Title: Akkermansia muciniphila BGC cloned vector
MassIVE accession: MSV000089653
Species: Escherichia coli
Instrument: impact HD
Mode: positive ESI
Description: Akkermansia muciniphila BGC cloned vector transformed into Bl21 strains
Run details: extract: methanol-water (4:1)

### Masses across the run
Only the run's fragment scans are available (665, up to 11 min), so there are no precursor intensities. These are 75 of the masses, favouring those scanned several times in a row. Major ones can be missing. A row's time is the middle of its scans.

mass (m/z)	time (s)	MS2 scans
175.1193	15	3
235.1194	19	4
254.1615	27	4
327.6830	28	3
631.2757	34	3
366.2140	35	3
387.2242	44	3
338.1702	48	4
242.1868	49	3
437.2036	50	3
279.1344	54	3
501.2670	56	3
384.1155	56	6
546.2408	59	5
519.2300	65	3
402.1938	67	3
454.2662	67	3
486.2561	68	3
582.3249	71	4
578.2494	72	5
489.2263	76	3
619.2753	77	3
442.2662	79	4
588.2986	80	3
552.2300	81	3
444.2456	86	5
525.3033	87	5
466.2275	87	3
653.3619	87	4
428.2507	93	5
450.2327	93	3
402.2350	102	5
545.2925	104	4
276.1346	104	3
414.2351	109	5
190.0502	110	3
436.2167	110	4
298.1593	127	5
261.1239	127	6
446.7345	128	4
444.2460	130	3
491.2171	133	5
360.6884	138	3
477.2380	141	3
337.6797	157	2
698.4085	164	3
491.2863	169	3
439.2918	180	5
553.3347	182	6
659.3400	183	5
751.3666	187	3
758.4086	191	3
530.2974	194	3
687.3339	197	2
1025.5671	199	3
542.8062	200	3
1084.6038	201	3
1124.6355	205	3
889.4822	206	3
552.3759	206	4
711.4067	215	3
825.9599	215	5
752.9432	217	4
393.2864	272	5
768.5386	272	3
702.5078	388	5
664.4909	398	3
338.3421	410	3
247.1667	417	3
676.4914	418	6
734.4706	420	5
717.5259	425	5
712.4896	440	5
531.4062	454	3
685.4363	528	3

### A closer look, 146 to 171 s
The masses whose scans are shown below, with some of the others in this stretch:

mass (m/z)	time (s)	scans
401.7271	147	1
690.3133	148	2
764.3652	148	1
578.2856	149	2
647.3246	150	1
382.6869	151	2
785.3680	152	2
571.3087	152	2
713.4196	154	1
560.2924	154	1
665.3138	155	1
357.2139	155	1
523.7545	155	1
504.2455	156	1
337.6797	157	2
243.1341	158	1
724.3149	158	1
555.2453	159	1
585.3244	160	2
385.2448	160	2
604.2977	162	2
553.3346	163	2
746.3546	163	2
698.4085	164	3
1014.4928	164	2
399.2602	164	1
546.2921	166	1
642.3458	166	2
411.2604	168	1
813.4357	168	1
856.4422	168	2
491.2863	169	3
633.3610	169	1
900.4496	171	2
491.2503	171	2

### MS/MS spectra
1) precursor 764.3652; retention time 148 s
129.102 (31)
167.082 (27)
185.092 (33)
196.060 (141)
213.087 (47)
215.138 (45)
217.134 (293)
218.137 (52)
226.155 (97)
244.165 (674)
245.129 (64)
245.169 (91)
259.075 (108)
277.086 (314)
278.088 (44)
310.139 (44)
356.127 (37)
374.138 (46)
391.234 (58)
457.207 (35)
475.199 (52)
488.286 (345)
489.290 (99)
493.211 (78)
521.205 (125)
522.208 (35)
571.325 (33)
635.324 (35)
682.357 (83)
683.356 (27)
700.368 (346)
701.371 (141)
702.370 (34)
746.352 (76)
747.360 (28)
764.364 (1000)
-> Fragment formulas: 700.368 C34H50N7O9+, 682.357 C34H48N7O8+, 521.205 C19H33N6O9S+, 226.155 C11H20N3O2+, 217.134 C13H17N2O+, 196.060 C9H10NO4+. Likely formula C35H53N7O10S ([M+H]+, ion C35H54N7O10S+).

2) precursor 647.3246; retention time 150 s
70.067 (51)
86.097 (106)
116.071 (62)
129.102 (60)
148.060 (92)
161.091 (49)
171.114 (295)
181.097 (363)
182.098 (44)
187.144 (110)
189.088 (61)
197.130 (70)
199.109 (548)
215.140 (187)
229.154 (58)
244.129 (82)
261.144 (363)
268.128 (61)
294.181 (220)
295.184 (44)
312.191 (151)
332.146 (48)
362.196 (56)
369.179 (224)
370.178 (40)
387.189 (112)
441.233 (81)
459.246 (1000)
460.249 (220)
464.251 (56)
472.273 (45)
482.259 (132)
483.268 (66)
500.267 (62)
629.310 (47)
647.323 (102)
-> Likely formula C27H46N6O12 ([M+H]+, ion C27H47N6O12+). Class: Polypeptides.

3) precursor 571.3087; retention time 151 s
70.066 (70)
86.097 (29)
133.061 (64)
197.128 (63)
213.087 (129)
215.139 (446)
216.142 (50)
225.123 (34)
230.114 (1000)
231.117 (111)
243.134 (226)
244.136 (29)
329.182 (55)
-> Fragment formulas: 243.134 C11H19N2O4+, 230.114 C9H16N3O4+, 215.139 C10H19N2O3+, 213.087 C9H13N2O4+, 133.061 C4H9N2O3+, 70.066 C4H8N+. Likely formula C25H42N6O9 ([M+H]+, ion C25H43N6O9+).
Structure candidates for C25H42N6O9 [M+H]+, most likely first: CCC(C)C(NC(=O)C(N)CCC(=O)O)C(=O)NC(C(=O)N1CCCC1C(=O)NC(CC(N)=O)C(=O)O)C(C)C: 0.49; other: 0.51

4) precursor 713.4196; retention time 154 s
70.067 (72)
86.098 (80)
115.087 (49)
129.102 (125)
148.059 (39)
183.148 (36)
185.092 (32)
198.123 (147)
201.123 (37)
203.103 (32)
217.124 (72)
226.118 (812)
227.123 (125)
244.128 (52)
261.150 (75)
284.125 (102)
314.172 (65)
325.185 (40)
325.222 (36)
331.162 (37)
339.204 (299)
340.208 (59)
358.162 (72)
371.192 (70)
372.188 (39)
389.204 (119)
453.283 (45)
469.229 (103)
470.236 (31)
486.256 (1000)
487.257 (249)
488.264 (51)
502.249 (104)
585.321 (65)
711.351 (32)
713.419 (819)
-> Fragment formulas: 469.229 C16H33N6O10+, 284.125 C12H18N3O5+. Likely formula C32H56N8O10 ([M+H]+, ion C32H57N8O10+). Class: Carboxylic acids and derivatives.
Structure candidates for C32H56N8O10 [M+H]+, most likely first: CC(C)CC(NC(=O)C(CCC(N)=O)NC(=O)C1CCCN1C(=O)C(NC(=O)C(N)CCCCN)C(C)C)C(=O)NC(CCC(=O)O)C(=O)O (in silico): 0.08; CCC(C)C(NC(=O)C(CCC(N)=O)NC(=O)C1CCCN1C(=O)C(NC(=O)C(N)CCCCN)C(C)C)C(=O)NC(CCC(=O)O)C(=O)O (in silico): 0.03; other: 0.89

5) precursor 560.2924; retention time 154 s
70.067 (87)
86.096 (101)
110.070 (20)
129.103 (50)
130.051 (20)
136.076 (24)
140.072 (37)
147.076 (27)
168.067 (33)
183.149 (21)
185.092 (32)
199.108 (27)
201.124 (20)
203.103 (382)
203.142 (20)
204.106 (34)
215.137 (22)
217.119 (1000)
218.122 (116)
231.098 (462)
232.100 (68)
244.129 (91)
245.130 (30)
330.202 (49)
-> Likely formula C24H41N5O10 ([M+H]+, ion C24H42N5O10+). Class: Polypeptides.
Structure candidates for C24H41N5O10 [M+H]+, most likely first: CCC(C)C(NC(=O)C(CCC(=O)O)NC(=O)C(N)C(C)O)C(=O)N1CCCC1C(=O)NC(C(=O)O)C(C)O (in silico): 0.12; CC(C)CC(NC(=O)C(CCC(=O)O)NC(=O)C(N)C(C)O)C(=O)N1CCCC1C(=O)NC(C(=O)O)C(C)O (in silico): 0.07; other: 0.81

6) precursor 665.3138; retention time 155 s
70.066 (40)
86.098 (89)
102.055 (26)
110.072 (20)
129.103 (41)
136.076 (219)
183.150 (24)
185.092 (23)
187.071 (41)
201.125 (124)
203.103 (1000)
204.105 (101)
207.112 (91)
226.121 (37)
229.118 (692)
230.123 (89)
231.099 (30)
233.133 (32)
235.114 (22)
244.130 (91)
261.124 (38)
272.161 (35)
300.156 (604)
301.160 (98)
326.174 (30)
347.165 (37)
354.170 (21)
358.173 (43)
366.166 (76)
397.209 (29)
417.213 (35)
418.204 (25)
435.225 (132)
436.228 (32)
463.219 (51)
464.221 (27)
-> Fragment formulas: 300.156 C13H22N3O5+, 229.118 C10H17N2O4+, 203.103 C8H15N2O4+, 136.076 C8H10NO+. Likely formula C30H44N6O11 ([M+H]+, ion C30H45N6O11+). Class: Polypeptides.
Structure candidates for C30H44N6O11 [M+H]+, most likely first: CC(C)CC(N)C(=O)NC(CC(=O)O)C(=O)NC(C)C(=O)NC(Cc1ccc(O)cc1)C(=O)N1CCCC1C(=O)NC(CO)C(=O)O (in silico): 0.10; other: 0.90

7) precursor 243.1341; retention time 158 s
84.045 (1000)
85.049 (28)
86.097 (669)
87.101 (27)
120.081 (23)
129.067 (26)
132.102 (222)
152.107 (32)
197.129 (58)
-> Fragment formulas: 86.097 C5H12N+, 84.045 C4H6NO+. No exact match. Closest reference: Pro-ile, CCC(C)C(NC(=O)C1CCCN1)C(=O)O ([M+H]+ 229.1547), shifted by +13.9793 (+O -H2). 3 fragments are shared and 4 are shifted. Likely C11H18N2O4, observed as [M+H]+. Likely change: CH2 oxidized to a carbonyl. The scaffold is a hypothesis.

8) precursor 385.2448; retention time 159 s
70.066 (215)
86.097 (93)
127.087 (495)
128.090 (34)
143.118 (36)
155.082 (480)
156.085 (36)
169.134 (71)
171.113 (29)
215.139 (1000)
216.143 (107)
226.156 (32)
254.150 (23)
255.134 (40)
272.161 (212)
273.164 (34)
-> Fragments: 215.139 C10H19N2O3+, 155.082 C7H11N2O2+, 127.087 C6H11N2O+, 70.066 C4H8N+. Likely formula C18H32N4O5 ([M+H]+, ion C18H33N4O5+). Class: Polypeptides.
Structure candidates for C18H32N4O5 [M+H]+, most likely first: CCC(C)C(N)C(=O)NCC(=O)N1CCCC1C(=O)NC(C(=O)O)C(C)C (in silico): 0.11; CC(C)CC(N)C(=O)NCC(=O)N1CCCC1C(=O)NC(C(=O)O)C(C)C (in silico): 0.11; other: 0.78

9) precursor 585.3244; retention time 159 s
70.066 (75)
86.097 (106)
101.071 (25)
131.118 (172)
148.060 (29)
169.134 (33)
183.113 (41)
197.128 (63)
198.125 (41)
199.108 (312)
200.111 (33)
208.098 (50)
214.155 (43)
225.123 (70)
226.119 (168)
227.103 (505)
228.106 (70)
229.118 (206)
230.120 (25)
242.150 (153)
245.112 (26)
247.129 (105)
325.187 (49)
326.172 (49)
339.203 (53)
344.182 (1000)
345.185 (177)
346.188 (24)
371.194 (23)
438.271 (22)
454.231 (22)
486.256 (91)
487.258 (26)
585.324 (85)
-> Likely formula C26H44N6O9 ([M+H]+, ion C26H45N6O9+).

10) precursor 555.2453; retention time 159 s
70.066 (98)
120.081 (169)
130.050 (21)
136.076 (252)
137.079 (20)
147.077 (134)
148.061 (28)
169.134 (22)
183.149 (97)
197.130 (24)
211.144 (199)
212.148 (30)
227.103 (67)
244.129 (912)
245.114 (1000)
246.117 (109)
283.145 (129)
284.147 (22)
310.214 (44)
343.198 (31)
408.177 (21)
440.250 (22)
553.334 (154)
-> Likely formula C28H34N4O8 ([M+H]+, ion C28H35N4O8+). Class: Polypeptides.
Structure candidates for C28H34N4O8 [M+H]+, most likely first: NC(Cc1ccccc1)C(=O)NC(Cc1ccc(O)cc1)C(=O)N1CCCC1C(=O)NC(CCC(=O)O)C(=O)O (in silico): 0.21; other: 0.79

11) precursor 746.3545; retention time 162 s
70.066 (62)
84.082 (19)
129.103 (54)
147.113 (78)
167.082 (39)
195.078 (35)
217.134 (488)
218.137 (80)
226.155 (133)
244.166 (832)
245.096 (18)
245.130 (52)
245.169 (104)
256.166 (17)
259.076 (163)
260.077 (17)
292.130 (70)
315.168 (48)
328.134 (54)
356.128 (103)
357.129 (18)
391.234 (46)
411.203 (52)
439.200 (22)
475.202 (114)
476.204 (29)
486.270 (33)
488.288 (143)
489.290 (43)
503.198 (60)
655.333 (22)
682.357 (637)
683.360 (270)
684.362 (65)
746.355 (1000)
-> Likely formula C35H51N7O9S ([M+H]+, ion C35H52N7O9S+). Class: Polypeptides.
Structure candidates for C35H51N7O9S [M+H]+, most likely first: CS(=O)CCC(NC(=O)C1CCC(=O)N1)C(=O)N1CCCC1C(=O)NC(Cc1ccccc1)C(=O)N1CCCC1C(=O)NC(CCCCN)C(=O)O (in silico): 0.20; other: 0.80

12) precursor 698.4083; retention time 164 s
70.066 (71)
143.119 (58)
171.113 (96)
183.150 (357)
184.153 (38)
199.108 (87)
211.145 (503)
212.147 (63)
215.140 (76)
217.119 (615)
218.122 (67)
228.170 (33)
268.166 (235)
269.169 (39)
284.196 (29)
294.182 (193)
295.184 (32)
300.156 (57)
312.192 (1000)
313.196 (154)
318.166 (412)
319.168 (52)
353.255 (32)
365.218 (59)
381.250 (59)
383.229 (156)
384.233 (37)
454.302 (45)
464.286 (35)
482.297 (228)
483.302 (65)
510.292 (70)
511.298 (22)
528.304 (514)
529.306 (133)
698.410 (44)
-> Likely formula C32H55N7O10 ([M+H]+, ion C32H56N7O10+). Class: Polypeptides.

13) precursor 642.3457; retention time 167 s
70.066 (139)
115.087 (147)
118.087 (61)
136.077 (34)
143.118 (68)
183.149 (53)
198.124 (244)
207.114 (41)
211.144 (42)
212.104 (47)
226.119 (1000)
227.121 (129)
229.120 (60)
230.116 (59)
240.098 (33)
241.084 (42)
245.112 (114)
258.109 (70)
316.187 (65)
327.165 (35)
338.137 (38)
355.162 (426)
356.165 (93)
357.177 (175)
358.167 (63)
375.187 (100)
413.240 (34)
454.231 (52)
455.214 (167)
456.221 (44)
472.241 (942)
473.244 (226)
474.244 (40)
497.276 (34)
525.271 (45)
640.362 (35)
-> Likely formula C28H47N7O10 ([M+H]+, ion C28H48N7O10+).

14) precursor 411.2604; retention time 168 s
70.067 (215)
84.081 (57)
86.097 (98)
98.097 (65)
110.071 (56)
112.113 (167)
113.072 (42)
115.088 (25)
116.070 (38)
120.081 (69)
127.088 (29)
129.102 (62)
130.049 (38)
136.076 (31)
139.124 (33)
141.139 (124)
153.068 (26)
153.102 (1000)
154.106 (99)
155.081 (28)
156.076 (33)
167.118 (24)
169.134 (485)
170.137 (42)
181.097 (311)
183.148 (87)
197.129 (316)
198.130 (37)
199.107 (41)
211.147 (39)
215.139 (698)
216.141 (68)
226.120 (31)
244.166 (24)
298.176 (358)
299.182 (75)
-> Peaks explained: 215.139 C10H19N2O3+, 169.134 C9H17N2O+, 153.102 C8H13N2O+. Likely formula C20H34N4O5 ([M+H]+, ion C20H35N4O5+).

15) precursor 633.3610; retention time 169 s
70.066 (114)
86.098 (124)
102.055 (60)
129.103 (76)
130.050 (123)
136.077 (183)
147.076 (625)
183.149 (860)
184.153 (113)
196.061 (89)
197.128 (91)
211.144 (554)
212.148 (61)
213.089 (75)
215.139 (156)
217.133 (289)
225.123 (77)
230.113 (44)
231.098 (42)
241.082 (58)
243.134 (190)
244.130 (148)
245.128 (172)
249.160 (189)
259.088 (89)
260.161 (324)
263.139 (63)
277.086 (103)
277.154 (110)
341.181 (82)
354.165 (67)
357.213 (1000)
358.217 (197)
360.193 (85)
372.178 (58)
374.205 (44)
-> Peaks explained: 357.213 C16H29N4O5+, 211.144 C11H19N2O2+, 183.149 C10H19N2O+, 147.076 C5H11N2O3+. Likely formula C31H48N6O8 ([M+H]+, ion C31H49N6O8+). Class: Polypeptides.

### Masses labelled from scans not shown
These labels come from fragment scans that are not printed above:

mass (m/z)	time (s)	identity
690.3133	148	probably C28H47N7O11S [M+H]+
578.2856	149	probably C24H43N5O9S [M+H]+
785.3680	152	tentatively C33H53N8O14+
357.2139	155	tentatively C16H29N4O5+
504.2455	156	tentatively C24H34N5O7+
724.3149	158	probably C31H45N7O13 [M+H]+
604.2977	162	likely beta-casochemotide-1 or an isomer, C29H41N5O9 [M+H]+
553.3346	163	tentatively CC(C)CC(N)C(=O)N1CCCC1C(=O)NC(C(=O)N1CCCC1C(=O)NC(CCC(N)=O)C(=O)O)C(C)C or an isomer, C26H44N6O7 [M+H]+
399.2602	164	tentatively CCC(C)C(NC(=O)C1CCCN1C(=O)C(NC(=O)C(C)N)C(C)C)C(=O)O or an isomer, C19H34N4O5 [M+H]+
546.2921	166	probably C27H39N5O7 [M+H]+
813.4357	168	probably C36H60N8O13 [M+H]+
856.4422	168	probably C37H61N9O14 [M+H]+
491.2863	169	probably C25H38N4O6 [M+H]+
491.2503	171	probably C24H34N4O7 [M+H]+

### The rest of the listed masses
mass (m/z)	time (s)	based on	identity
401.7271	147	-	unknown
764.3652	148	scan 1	probably C35H53N7O10S [M+H]+
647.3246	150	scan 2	probably C27H46N6O12 [M+H]+
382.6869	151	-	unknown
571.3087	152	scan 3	probably C25H42N6O9 [M+H]+
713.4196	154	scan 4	probably C32H56N8O10 [M+H]+
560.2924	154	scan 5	probably C24H41N5O10 [M+H]+
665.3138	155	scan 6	probably C30H44N6O11 [M+H]+
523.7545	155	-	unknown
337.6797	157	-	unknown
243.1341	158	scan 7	probably C11H18N2O4 [M+H]+
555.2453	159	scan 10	probably C28H34N4O8 [M+H]+
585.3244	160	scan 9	probably C26H44N6O9 [M+H]+
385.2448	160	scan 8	probably C18H32N4O5 [M+H]+
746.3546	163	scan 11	probably C35H51N7O9S [M+H]+
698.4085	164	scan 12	probably C32H55N7O10 [M+H]+
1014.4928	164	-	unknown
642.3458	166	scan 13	probably C28H47N7O10 [M+H]+
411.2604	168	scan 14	probably C20H34N4O5 [M+H]+
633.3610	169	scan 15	probably C31H48N6O8 [M+H]+
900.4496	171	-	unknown